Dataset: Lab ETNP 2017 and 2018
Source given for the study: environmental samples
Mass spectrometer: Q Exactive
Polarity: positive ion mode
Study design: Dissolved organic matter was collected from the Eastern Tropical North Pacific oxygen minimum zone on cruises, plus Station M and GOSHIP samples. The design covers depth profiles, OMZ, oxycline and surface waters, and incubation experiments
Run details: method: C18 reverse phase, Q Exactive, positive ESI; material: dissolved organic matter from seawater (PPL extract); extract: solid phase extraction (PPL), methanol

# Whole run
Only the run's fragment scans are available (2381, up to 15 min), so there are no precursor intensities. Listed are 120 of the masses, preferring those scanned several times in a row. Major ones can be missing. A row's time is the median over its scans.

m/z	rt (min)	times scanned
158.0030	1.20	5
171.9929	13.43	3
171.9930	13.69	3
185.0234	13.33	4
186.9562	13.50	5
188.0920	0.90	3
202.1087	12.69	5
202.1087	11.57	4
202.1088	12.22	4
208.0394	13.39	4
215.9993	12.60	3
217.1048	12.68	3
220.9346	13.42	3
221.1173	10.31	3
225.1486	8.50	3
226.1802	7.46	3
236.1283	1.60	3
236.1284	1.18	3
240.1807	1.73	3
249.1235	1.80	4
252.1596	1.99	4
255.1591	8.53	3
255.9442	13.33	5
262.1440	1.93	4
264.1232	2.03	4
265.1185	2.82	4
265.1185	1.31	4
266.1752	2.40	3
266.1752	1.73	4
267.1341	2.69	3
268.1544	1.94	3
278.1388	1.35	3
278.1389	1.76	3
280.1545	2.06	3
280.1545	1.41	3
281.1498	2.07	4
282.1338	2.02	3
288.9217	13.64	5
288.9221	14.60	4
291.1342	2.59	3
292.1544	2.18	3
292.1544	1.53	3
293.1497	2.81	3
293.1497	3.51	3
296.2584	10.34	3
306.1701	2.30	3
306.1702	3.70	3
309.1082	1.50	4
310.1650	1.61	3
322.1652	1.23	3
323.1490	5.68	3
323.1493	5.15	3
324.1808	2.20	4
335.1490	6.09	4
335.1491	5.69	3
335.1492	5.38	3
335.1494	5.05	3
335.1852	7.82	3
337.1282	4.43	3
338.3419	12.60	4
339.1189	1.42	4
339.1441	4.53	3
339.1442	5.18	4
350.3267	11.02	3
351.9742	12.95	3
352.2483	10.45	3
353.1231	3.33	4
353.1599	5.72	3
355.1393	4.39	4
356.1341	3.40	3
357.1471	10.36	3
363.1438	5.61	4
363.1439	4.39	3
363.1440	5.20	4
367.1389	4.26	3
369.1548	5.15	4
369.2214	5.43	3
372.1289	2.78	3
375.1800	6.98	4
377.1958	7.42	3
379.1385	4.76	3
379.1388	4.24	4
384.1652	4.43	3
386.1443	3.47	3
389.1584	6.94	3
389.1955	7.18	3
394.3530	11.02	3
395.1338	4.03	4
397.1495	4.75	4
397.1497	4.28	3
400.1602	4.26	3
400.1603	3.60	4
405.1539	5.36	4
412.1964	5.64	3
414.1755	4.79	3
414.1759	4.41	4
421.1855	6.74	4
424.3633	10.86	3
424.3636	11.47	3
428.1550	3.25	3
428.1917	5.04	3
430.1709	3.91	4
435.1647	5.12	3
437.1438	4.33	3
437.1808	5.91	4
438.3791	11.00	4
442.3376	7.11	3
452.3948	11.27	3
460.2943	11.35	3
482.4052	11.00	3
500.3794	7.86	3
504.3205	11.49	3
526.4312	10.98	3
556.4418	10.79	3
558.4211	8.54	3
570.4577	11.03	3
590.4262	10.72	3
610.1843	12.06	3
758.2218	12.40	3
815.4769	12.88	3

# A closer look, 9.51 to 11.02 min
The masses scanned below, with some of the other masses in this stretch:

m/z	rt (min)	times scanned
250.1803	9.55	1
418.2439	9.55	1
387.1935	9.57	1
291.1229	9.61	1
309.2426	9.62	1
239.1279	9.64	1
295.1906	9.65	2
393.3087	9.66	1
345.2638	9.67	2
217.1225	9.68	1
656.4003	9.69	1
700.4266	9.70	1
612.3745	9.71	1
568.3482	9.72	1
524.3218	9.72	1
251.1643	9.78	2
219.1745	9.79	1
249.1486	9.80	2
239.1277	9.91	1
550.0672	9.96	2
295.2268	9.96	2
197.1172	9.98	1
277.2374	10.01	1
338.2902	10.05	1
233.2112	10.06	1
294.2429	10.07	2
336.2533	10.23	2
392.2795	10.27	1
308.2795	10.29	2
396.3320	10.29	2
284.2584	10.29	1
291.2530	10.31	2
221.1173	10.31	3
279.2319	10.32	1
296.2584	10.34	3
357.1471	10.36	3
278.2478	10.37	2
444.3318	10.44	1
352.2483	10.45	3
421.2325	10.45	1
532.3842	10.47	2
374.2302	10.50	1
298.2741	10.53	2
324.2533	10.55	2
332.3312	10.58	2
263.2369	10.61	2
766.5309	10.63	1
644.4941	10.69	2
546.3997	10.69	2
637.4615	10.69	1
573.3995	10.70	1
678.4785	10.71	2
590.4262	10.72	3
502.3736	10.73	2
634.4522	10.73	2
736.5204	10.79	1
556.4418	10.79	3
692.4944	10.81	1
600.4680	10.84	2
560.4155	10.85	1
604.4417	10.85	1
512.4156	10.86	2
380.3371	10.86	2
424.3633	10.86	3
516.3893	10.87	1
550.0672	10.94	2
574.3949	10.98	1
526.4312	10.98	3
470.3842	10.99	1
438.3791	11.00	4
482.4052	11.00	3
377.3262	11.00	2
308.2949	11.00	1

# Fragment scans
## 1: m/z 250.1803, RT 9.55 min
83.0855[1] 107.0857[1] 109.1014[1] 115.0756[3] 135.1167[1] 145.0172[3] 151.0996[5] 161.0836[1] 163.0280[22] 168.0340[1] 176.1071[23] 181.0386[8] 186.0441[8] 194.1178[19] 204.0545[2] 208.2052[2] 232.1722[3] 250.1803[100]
C15H24NO2+; most likely C15H23NO2 as [M+H]+. No structure assigned. (p = 0.80).
Fragment ions:
  107.0857 C8H11+
  115.0756 C6H11O2+
  135.1167 C10H15+
  151.0996 C9H13NO+•
  176.1071 C11H14NO+
  194.1178 C11H16NO2+
  250.1803 C15H24NO2+ precursor

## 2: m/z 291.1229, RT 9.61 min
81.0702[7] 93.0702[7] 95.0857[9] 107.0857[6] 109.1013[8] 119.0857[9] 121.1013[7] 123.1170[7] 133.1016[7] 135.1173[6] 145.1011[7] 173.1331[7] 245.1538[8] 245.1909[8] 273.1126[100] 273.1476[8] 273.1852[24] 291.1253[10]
C16H19O5+; most likely C16H18O5 as [M+H]+. No structure assigned. (p = 0.81).
Fragment ions:
  81.0702 C6H9+
  93.0702 C7H9+
  95.0857 C7H11+
  107.0857 C8H11+
  109.1013 C8H13+
  119.0857 C9H11+
  121.1013 C9H13+
  123.1170 C9H15+
  133.1016 C10H13+
  135.1173 C10H15+
  145.1011 C11H13+
  173.1331 C13H17+
  273.1126 C16H17O4+
  291.1253 C16H19O5+ precursor

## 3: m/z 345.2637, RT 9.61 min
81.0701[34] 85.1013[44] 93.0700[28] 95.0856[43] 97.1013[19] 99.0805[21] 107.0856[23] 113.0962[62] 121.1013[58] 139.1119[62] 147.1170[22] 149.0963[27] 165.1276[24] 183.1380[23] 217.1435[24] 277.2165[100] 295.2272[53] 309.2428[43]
Tentatively the lipid FA 18:1;O3 methyl ester (C19H36O5, [M+H]+). (p = 0.54).
Fragment ions:
  81.0701 C6H9+
  85.1013 C6H13+
  93.0700 C7H9+
  95.0856 C7H11+
  97.1013 C7H13+
  99.0805 C6H11O+
  107.0856 C8H11+
  113.0962 C7H13O+
  121.1013 C9H13+
  139.1119 C9H15O+
  147.1170 C11H15+
  149.0963 C10H13O+
  165.1276 C11H17O+
  183.1380 C11H19O2+
  217.1435 C11H21O4+
  277.2165 C18H29O2+
  295.2272 C18H31O3+
  309.2428 C19H33O3+

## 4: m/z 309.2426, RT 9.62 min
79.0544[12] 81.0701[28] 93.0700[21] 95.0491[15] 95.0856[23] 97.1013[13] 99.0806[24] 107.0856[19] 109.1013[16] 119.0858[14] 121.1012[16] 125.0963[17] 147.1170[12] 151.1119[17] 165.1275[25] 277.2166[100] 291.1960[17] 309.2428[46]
Elutes with scan 3, and together they fit one molecule, C19H36O5, as [M+H]+ there and [M+H-2H2O]+ here. The ion is then C19H33O3+.
Fragment ions:
  79.0544 C6H7+
  81.0701 C6H9+
  93.0700 C7H9+
  95.0491 C6H7O+
  95.0856 C7H11+
  97.1013 C7H13+
  99.0806 C6H11O+
  107.0856 C8H11+
  109.1013 C8H13+
  119.0858 C9H11+
  121.1012 C9H13+
  125.0963 C8H13O+
  147.1170 C11H15+
  151.1119 C10H15O+
  165.1275 C11H17O+
  277.2166 C18H29O2+
  309.2428 C19H33O3+ precursor

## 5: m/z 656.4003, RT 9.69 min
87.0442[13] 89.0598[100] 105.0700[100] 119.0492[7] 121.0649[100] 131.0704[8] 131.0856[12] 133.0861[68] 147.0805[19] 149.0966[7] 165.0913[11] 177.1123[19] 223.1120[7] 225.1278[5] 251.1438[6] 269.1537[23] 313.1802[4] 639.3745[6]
C34H58NO11+; most likely C34H54O11 as [M+NH4]+. No structure assigned. (p = 0.97).
Fragment ions:
  87.0442 C4H7O2+
  89.0598 C4H9O2+
  105.0700 C8H9+
  119.0492 C8H7O+
  121.0649 C8H9O+
  131.0704 C6H11O3+
  131.0856 C10H11+
  133.0861 C6H13O3+
  147.0805 C10H11O+
  149.0966 C10H13O+
  165.0913 C10H13O2+
  177.1123 C8H17O4+
  223.1120 C16H15O+
  225.1278 C16H17O+
  251.1438 C18H19O+
  269.1537 C18H21O2+
  313.1802 C20H25O3+
  639.3745 C34H55O11+
Structure candidates for C34H54O11 [M+NH4]+, most likely first:
  CC(c1ccccc1)c1ccc(OCCOCCOCCOCCOCCOCCOCCOCCOCCOCCO)cc1 (in silico), p=0.08
  CC(c1ccccc1)c1ccccc1OCCOCCOCCOCCOCCOCCOCCOCCOCCOCCO (in silico), p=0.03
  something else, p=0.89

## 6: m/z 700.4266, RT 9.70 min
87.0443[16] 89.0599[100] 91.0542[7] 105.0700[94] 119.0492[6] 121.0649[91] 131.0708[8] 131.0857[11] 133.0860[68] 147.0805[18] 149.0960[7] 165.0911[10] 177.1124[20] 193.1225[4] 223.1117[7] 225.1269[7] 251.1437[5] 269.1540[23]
C36H62NO12+; most likely C36H58O12 as [M+NH4]+. No structure assigned. (p = 0.96).
Fragment ions:
  87.0443 C4H7O2+
  89.0599 C4H9O2+
  91.0542 C7H7+
  105.0700 C8H9+
  119.0492 C8H7O+
  121.0649 C8H9O+
  131.0708 C6H11O3+
  131.0857 C10H11+
  133.0860 C6H13O3+
  147.0805 C10H11O+
  149.0960 C10H13O+
  165.0911 C10H13O2+
  177.1124 C8H17O4+
  193.1225 C12H17O2+
  223.1117 C16H15O+
  225.1269 C16H17O+
  251.1437 C18H19O+
  269.1540 C18H21O2+

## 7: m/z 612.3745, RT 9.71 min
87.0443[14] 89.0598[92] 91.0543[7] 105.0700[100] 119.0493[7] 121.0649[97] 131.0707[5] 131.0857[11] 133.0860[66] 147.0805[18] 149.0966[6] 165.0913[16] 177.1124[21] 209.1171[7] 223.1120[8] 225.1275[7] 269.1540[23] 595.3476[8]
C32H54NO10+; most likely C32H50O10 as [M+NH4]+. No structure assigned. (p = 0.90).
Fragment ions:
  87.0443 C4H7O2+
  89.0598 C4H9O2+
  91.0543 C7H7+
  105.0700 C8H9+
  119.0493 C8H7O+
  121.0649 C8H9O+
  131.0707 C6H11O3+
  131.0857 C10H11+
  133.0860 C6H13O3+
  147.0805 C10H11O+
  149.0966 C10H13O+
  165.0913 C10H13O2+
  177.1124 C8H17O4+
  209.1171 C12H17O3+
  223.1120 C16H15O+
  225.1275 C16H17O+
  269.1540 C18H21O2+
  595.3476 C32H51O10+
Structure candidates for C32H50O10 [M+NH4]+, most likely first:
  CC(c1ccccc1)c1ccc(OCCOCCOCCOCCOCCOCCOCCOCCOCCO)cc1 (in silico), p=0.09
  OCCOCCOCCOCCOCCOCCOCCOCCOCCOc1ccccc1CCc1ccccc1 (in silico), p=0.03
  something else, p=0.88

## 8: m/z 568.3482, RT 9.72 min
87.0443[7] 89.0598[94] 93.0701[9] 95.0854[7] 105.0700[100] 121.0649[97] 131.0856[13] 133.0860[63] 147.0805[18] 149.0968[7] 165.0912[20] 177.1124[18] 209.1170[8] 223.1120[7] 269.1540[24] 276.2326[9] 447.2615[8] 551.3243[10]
The ion is C30H50NO9+. (p = 0.92).
Fragment ions:
  87.0443 C4H7O2+
  89.0598 C4H9O2+
  93.0701 C7H9+
  95.0854 C7H11+
  105.0700 C8H9+
  121.0649 C8H9O+
  131.0856 C10H11+
  133.0860 C6H13O3+
  147.0805 C10H11O+
  149.0968 C10H13O+
  165.0912 C10H13O2+
  177.1124 C8H17O4+
  209.1170 C12H17O3+
  223.1120 C16H15O+
  269.1540 C18H21O2+
  276.2326 C18H30NO+

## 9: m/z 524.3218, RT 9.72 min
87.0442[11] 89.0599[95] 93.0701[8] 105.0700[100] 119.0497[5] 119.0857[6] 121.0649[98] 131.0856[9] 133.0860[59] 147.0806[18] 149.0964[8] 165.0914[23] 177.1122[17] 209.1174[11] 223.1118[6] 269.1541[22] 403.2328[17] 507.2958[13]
Tentative composition C28H46NO8+. (p = 0.57).
Fragment ions:
  87.0442 C4H7O2+
  93.0701 C7H9+
  105.0700 C8H9+
  119.0497 C8H7O+
  119.0857 C9H11+
  121.0649 C8H9O+
  131.0856 C10H11+
  147.0806 C10H11O+
  149.0964 C10H13O+
  165.0914 C10H13O2+
  209.1174 C12H17O3+
  223.1118 C16H15O+
  269.1541 C18H21O2+
  403.2328 C20H35O8+
  507.2958 C28H43O8+

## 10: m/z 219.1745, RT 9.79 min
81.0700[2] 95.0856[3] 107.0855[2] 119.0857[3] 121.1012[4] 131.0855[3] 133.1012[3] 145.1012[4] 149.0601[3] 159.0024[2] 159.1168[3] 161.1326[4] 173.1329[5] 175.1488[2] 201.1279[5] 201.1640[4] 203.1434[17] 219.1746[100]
The ion is C15H23O+. (p = 1.00).
Fragment ions:
  81.0700 C6H9+
  95.0856 C7H11+
  107.0855 C8H11+
  119.0857 C9H11+
  121.1012 C9H13+
  131.0855 C10H11+
  133.1012 C10H13+
  145.1012 C11H13+
  159.1168 C12H15+
  161.1326 C12H17+
  173.1329 C13H17+
  175.1488 C13H19+
  201.1640 C15H21+
  203.1434 C14H19O+
  219.1746 C15H23O+ precursor

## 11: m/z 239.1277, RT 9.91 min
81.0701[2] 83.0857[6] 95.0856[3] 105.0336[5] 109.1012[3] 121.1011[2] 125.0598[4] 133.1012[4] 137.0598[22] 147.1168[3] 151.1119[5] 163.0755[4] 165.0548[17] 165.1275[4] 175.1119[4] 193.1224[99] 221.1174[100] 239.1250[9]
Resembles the [M+H]+ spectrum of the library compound (CC(C(=O)O)=C1CCC2(C)CCC(O)C(C)C2C1=O, m/z 267.1591); the precursor differs by -C2H4. Formula C13H18O4, [M+H]+. The link is tentative.
Fragment ions:
  81.0701 C6H9+
  83.0857 C6H11+
  95.0856 C7H11+
  109.1012 C8H13+
  121.1011 C9H13+
  133.1012 C10H13+
  147.1168 C11H15+
  165.1275 C11H17O+
  175.1119 C12H15O+
  193.1224 C12H17O2+
  221.1174 C13H17O3+

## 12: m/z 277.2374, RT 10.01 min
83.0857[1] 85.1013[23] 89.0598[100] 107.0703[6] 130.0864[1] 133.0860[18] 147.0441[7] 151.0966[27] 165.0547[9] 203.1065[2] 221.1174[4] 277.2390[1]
The ion is C15H33O4+. (p = 1.00).
Fragment ions:
  85.1013 C6H13+
  107.0703 C4H11O3+
  151.0966 C6H15O4+
  277.2390 C15H33O4+ precursor

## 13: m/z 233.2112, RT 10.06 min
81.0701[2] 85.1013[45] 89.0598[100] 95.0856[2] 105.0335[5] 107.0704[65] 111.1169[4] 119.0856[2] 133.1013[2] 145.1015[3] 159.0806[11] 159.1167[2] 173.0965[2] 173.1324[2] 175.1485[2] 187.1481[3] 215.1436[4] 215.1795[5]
C13H29O3+; most likely C13H28O3 as [M+H]+. No structure assigned. (p = 0.99).
Fragment ions:
  85.1013 C6H13+
  107.0704 C4H11O3+
  111.1169 C8H15+
Structure candidates for C13H28O3 [M+H]+, most likely first:
  2-(2-nonoxyethoxy)ethanol, CCCCCCCCCOCCOCCO, p=0.27
  2-[2-(7-methyloctoxy)ethoxy]ethanol, CC(C)CCCCCCOCCOCCO, p=0.10
  something else, p=0.63

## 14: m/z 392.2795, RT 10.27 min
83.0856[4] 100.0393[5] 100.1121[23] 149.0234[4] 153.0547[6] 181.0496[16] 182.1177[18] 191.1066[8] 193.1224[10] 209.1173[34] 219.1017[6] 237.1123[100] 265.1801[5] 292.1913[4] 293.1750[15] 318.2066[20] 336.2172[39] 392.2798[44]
C23H38NO4+; most likely C23H37NO4 as [M+H]+. No structure assigned. (p = 0.87).
Fragment ions:
  83.0856 C6H11+
  100.0393 C4H6NO2+
  100.1121 C6H14N+
  149.0234 C8H5O3+
  153.0547 C8H9O3+
  181.0496 C9H9O4+
  182.1177 C10H16NO2+
  191.1066 C12H15O2+
  193.1224 C12H17O2+
  209.1173 C12H17O3+
  219.1017 C13H15O3+
  237.1123 C13H17O4+
  265.1801 C16H25O3+
  292.1913 C17H26NO3+
  293.1750 C17H25O4+
  318.2066 C19H28NO3+
  336.2172 C19H30NO4+
  392.2798 C23H38NO4+ precursor

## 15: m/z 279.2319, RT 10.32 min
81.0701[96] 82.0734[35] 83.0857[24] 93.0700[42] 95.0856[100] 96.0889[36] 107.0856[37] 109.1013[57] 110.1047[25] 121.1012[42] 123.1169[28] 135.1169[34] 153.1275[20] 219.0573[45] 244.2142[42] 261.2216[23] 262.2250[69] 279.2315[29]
The ion is C18H31O2+. (p = 1.00).
Fragment ions:
  81.0701 C6H9+
  83.0857 C6H11+
  93.0700 C7H9+
  95.0856 C7H11+
  107.0856 C8H11+
  109.1013 C8H13+
  121.1012 C9H13+
  123.1169 C9H15+
  135.1169 C10H15+
  153.1275 C10H17O+
  261.2216 C18H29O+
  279.2315 C18H31O2+ precursor

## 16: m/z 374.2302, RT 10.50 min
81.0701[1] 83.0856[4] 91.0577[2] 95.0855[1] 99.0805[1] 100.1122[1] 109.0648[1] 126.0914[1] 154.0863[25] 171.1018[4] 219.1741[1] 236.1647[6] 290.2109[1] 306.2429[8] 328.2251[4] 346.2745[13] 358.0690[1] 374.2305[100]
The ion is C20H33NNaO4+. This ion alone may not settle the call. (p = 0.93).
Fragment ions:
  83.0856 C6H11+
  154.0863 C8H12NO2+
  171.1018 C9H15O3+
  219.1741 C15H23O+
  236.1647 C14H22NO2+
  290.2109 C18H28NO2+
  306.2429 C19H32NO2+
  328.2251 C19H31NNaO2+
  374.2305 C20H33NNaO4+ precursor

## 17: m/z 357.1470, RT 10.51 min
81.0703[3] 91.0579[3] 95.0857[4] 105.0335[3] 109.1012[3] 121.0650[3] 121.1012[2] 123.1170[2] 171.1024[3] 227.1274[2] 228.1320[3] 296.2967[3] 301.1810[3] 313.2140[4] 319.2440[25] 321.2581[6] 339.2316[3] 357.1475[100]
Low-mass fragments fit 123.1170 C9H15+, 121.1012 C9H13+, 121.0650 C8H9O+, 109.1012 C8H13+, 95.0857 C7H11+, 81.0703 C6H9+.

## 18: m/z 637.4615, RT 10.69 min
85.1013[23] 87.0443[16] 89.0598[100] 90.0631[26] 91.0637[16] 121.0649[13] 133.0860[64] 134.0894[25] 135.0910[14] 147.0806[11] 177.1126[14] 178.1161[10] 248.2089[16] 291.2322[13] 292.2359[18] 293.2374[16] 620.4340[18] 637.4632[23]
Tentative composition C32H65N2O10+. This ion alone may not settle the call. (p = 0.73).
Fragment ions:
  85.1013 C6H13+
  87.0443 C4H7O2+
  89.0598 C4H9O2+
  121.0649 C8H9O+
  133.0860 C6H13O3+
  147.0806 C10H11O+
  177.1126 C8H17O4+
  291.2322 C19H31O2+
  637.4632 C32H65N2O10+ precursor

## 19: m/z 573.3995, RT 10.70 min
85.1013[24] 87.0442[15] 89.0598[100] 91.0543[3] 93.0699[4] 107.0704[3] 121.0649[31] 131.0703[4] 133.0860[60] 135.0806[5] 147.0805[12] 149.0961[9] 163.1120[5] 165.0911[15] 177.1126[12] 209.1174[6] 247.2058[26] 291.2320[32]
The ion is C31H57O9+. (p = 0.97). Class: Phenol ethers.
Fragment ions:
  85.1013 C6H13+
  87.0442 C4H7O2+
  93.0699 C7H9+
  121.0649 C8H9O+
  135.0806 C9H11O+
  147.0805 C10H11O+
  149.0961 C10H13O+
  163.1120 C11H15O+
  165.0911 C10H13O2+
  209.1174 C12H17O3+
  247.2058 C17H27O+
  291.2320 C19H31O2+

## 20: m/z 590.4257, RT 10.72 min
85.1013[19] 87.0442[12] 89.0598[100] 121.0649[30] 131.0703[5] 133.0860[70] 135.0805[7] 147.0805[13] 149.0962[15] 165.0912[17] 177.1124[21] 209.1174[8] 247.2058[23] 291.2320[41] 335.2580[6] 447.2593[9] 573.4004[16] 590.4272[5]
[M+NH4]+ of C31H56O9; a weak lead is CCCCCCCCCc1ccc(OCCOCCOCCOCCOCCOCCOCCOCCO)cc1 or something close to it. (p = 0.52). Class: Phenol ethers.
Fragment ions:
  85.1013 C6H13+
  87.0442 C4H7O2+
  121.0649 C8H9O+
  131.0703 C6H11O3+
  135.0805 C9H11O+
  147.0805 C10H11O+
  149.0962 C10H13O+
  165.0912 C10H13O2+
  209.1174 C12H17O3+
  247.2058 C17H27O+
  291.2320 C19H31O2+
  447.2593 C22H39O9+
  573.4004 C31H57O9+
  590.4272 C31H60NO9+ precursor
Structure candidates for C31H56O9 [M+NH4]+, most likely first:
  CCCCCCCCCc1ccc(OCCOCCOCCOCCOCCOCCOCCOCCO)cc1, p=0.30
  CCCCCCC(C)(C)c1ccc(OCCOCCOCCOCCOCCOCCOCCOCCO)cc1, p=0.20
  something else, p=0.50

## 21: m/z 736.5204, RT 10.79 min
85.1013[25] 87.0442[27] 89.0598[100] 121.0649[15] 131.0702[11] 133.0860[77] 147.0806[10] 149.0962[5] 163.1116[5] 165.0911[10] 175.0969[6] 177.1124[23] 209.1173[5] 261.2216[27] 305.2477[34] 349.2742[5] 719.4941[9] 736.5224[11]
Tentative composition C38H74NO12+. (p = 0.82). Class: Phenol ethers.
Fragment ions:
  85.1013 C6H13+
  87.0442 C4H7O2+
  89.0598 C4H9O2+
  121.0649 C8H9O+
  131.0702 C6H11O3+
  133.0860 C6H13O3+
  147.0806 C10H11O+
  149.0962 C10H13O+
  163.1116 C11H15O+
  165.0911 C10H13O2+
  175.0969 C8H15O4+
  177.1124 C8H17O4+
  209.1173 C12H17O3+
  261.2216 C18H29O+
  305.2477 C20H33O2+
  349.2742 C22H37O3+
  719.4941 C38H71O12+
  736.5224 C38H74NO12+ precursor

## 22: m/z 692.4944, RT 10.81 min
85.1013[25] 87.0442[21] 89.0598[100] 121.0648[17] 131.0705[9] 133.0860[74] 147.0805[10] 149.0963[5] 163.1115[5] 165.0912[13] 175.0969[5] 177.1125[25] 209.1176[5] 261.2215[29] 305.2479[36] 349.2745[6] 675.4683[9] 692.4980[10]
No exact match. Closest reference: Nonoxynol-9, CCCCCCCCCc1ccc(OCCOCCOCCOCCOCCOCCOCCOCCOCCO)cc1 ([M+NH4]+ 634.4525), shifted by +58.0419 (+C3H6O). Likely C36H66O11, observed as [M+NH4]+. Treat the relationship as a lead only.
Fragment ions:
  85.1013 C6H13+
  87.0442 C4H7O2+
  89.0598 C4H9O2+
  121.0648 C8H9O+
  131.0705 C6H11O3+
  133.0860 C6H13O3+
  147.0805 C10H11O+
  149.0963 C10H13O+
  163.1115 C11H15O+
  165.0912 C10H13O2+
  175.0969 C8H15O4+
  177.1125 C8H17O4+
  209.1176 C12H17O3+
  305.2479 C20H33O2+
  349.2745 C22H37O3+
  675.4683 C36H67O11+
  692.4980 C36H70NO11+ precursor

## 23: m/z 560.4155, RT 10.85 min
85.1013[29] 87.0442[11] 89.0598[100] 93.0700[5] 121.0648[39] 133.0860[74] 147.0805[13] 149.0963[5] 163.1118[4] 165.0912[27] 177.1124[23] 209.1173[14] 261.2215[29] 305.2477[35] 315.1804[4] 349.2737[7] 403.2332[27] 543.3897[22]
C30H58NO8+; most likely C30H54O8 as [M+NH4]+. No structure assigned. (p = 0.99).
Fragment ions:
  85.1013 C6H13+
  87.0442 C4H7O2+
  93.0700 C7H9+
  121.0648 C8H9O+
  147.0805 C10H11O+
  149.0963 C10H13O+
  163.1118 C11H15O+
  165.0912 C10H13O2+
  209.1173 C12H17O3+
  261.2215 C18H29O+
  305.2477 C20H33O2+
  315.1804 C16H27O6+
  403.2332 C20H35O8+
  543.3897 C30H55O8+

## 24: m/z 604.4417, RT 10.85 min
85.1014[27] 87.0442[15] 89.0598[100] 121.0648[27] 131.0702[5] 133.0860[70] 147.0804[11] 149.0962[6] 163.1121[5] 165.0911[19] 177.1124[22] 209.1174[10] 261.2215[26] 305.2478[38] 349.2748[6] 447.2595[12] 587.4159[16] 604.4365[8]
Level 3: related to the [M+NH4]+ ion of Nonoxynol-9, CCCCCCCCCc1ccc(OCCOCCOCCOCCOCCOCCOCCOCCOCCO)cc1, with -CH2O (-30.0106 Da). Formula C32H58O9, [M+NH4]+. The link is tentative.
Fragment ions:
  85.1014 C6H13+
  87.0442 C4H7O2+
  121.0648 C8H9O+
  131.0702 C6H11O3+
  147.0804 C10H11O+
  149.0962 C10H13O+
  163.1121 C11H15O+
  165.0911 C10H13O2+
  209.1174 C12H17O3+
  261.2215 C18H29O+
  305.2478 C20H33O2+
  587.4159 C32H59O9+
  604.4365 C32H62NO9+ precursor

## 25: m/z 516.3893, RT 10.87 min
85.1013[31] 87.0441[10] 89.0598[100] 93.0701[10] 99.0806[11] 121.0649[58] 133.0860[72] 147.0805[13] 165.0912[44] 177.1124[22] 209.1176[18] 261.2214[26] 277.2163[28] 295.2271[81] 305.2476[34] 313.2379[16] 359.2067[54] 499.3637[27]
C28H54NO7+; most likely C28H50O7 as [M+NH4]+. No structure assigned. (p = 1.00).
Fragment ions:
  85.1013 C6H13+
  87.0441 C4H7O2+
  93.0701 C7H9+
  99.0806 C6H11O+
  121.0649 C8H9O+
  147.0805 C10H11O+
  165.0912 C10H13O2+
  209.1176 C12H17O3+
  261.2214 C18H29O+
  277.2163 C18H29O2+
  295.2271 C18H31O3+
  313.2379 C18H33O4+
  359.2067 C18H31O7+
  499.3637 C28H51O7+

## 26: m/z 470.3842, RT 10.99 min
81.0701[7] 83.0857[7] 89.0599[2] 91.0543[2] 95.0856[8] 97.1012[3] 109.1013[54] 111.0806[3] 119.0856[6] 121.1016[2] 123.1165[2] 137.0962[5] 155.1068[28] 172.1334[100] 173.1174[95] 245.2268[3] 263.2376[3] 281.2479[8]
The ion is C27H52NO5+. (p = 0.94).
Fragment ions:
  81.0701 C6H9+
  83.0857 C6H11+
  95.0856 C7H11+
  109.1013 C8H13+
  119.0856 C9H11+
  137.0962 C9H13O+
  155.1068 C9H15O2+
  172.1334 C9H18NO2+
  173.1174 C9H17O3+
  281.2479 C18H33O2+

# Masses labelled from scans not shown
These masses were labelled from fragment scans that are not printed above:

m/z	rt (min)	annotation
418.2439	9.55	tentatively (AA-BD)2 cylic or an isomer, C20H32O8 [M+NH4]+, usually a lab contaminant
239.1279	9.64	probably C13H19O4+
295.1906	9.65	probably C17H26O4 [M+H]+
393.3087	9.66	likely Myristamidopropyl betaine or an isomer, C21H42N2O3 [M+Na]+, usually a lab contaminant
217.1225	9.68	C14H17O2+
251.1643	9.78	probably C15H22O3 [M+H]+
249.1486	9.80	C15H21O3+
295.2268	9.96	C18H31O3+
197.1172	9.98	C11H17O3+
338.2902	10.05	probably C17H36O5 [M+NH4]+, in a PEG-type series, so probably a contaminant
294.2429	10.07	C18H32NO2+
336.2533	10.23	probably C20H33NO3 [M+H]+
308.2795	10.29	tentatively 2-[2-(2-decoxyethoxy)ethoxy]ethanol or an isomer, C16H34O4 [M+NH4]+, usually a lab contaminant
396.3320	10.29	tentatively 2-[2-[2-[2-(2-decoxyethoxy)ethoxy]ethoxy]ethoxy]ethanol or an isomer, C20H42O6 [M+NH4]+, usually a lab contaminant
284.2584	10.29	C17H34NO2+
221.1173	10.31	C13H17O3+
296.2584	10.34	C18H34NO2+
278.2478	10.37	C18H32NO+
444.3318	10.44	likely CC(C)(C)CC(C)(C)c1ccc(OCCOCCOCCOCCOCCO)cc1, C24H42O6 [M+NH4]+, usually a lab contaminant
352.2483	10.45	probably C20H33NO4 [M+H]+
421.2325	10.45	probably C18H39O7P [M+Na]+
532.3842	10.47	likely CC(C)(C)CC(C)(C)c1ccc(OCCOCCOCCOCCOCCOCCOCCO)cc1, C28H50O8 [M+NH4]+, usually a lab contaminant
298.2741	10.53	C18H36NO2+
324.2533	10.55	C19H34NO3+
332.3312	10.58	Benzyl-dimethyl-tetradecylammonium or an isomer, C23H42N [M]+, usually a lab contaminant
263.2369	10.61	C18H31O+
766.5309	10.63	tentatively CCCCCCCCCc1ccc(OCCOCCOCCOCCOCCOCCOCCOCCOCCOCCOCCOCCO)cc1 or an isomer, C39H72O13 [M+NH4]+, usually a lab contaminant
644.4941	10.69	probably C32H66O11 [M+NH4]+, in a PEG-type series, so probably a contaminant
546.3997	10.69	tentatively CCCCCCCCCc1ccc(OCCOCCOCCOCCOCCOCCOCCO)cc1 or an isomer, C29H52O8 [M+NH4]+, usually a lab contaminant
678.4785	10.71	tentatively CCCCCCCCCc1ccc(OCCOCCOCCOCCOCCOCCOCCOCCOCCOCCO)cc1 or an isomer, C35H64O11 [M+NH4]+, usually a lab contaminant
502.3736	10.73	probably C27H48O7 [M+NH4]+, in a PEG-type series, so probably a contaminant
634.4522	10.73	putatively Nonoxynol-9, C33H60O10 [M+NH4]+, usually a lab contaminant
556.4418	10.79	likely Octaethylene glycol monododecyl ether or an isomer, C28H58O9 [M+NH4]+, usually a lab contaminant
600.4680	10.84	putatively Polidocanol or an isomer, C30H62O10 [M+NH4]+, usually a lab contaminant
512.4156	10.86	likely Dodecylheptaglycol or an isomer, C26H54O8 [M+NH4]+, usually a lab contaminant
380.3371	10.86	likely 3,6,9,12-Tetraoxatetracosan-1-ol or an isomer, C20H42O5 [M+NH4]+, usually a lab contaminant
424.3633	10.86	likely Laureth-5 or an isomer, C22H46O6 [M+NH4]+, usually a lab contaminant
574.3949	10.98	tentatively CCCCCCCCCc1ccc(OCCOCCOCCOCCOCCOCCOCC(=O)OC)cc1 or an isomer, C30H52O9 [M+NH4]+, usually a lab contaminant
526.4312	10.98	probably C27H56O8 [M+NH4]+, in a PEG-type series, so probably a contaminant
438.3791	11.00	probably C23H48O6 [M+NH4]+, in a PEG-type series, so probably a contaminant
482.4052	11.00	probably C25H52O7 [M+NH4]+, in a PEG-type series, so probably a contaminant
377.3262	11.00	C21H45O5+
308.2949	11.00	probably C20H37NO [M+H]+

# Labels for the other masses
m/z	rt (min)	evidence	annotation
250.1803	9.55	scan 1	probably C15H23NO2 [M+H]+
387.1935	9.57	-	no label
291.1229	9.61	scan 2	probably C16H18O5 [M+H]+
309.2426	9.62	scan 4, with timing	probably [M+H-2H2O]+ of the molecule that gives 345.2638 (tentatively FA 18:1;O3 methyl ester)
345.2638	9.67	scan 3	tentatively FA 18:1;O3 methyl ester, C19H36O5 [M+H]+
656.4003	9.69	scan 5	probably C34H54O11 [M+NH4]+, in a PEG-type series, so probably a contaminant
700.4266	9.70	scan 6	probably C36H58O12 [M+NH4]+, in a PEG-type series, so probably a contaminant
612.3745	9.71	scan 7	probably C32H50O10 [M+NH4]+, in a PEG-type series, so probably a contaminant
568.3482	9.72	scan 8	C30H50NO9+, in a PEG-type series, so probably a contaminant
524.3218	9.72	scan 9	tentatively C28H46NO8+, in a PEG-type series, so probably a contaminant
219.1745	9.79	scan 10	C15H23O+
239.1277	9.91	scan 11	probably C13H18O4 [M+H]+
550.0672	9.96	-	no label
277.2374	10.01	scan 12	C15H33O4+
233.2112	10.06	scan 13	probably C13H28O3 [M+H]+
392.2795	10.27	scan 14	probably C23H37NO4 [M+H]+
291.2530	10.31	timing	probably [M+H]+ of the molecule that gives 308.2795 (tentatively 2-[2-(2-decoxyethoxy)ethoxy]ethanol or an isomer), usually a lab contaminant
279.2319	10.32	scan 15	C18H31O2+
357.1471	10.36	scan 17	no label
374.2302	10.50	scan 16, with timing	probably [M+Na]+ of the molecule that gives 352.2483 (C20H33NO4)
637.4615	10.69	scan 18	tentatively C32H65N2O10+
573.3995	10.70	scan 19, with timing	probably [M+H]+ of the molecule that gives 590.4262 (tentatively CCCCCCCCCc1ccc(OCCOCCOCCOCCOCCOCCOCCOCCO)cc1 or an isomer), usually a lab contaminant
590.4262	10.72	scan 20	tentatively CCCCCCCCCc1ccc(OCCOCCOCCOCCOCCOCCOCCOCCO)cc1 or an isomer, C31H56O9 [M+NH4]+, usually a lab contaminant
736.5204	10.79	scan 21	tentatively C38H74NO12+, in a PEG-type series, so probably a contaminant
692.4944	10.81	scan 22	probably C36H66O11 [M+NH4]+, in a PEG-type series, so probably a contaminant
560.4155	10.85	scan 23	probably C30H54O8 [M+NH4]+, in a PEG-type series, so probably a contaminant
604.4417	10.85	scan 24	probably C32H58O9 [M+NH4]+, in a PEG-type series, so probably a contaminant
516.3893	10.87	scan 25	probably C28H50O7 [M+NH4]+, in a PEG-type series, so probably a contaminant
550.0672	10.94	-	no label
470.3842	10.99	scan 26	C27H52NO5+

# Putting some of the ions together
- At 9.67 min, 2 masses probably come from one molecule, tentatively FA 18:1;O3 methyl ester (C19H36O5): 345.2638 [M+H]+ and 309.2426 [M+H-2H2O]+.
- At 10.29 min, 2 masses probably come from one molecule, tentatively 2-[2-(2-decoxyethoxy)ethoxy]ethanol or an isomer (C16H34O4), usually a lab contaminant: 308.2795 [M+NH4]+ and 291.2530 [M+H]+.
- At 10.45 min, 2 masses probably come from one molecule, C20H33NO4: 352.2483 [M+H]+ and 374.2302 [M+Na]+.
- At 10.72 min, 2 masses probably come from one molecule, tentatively CCCCCCCCCc1ccc(OCCOCCOCCOCCOCCOCCOCCOCCO)cc1 or an isomer (C31H56O9), usually a lab contaminant: 590.4262 [M+NH4]+ and 573.3995 [M+H]+.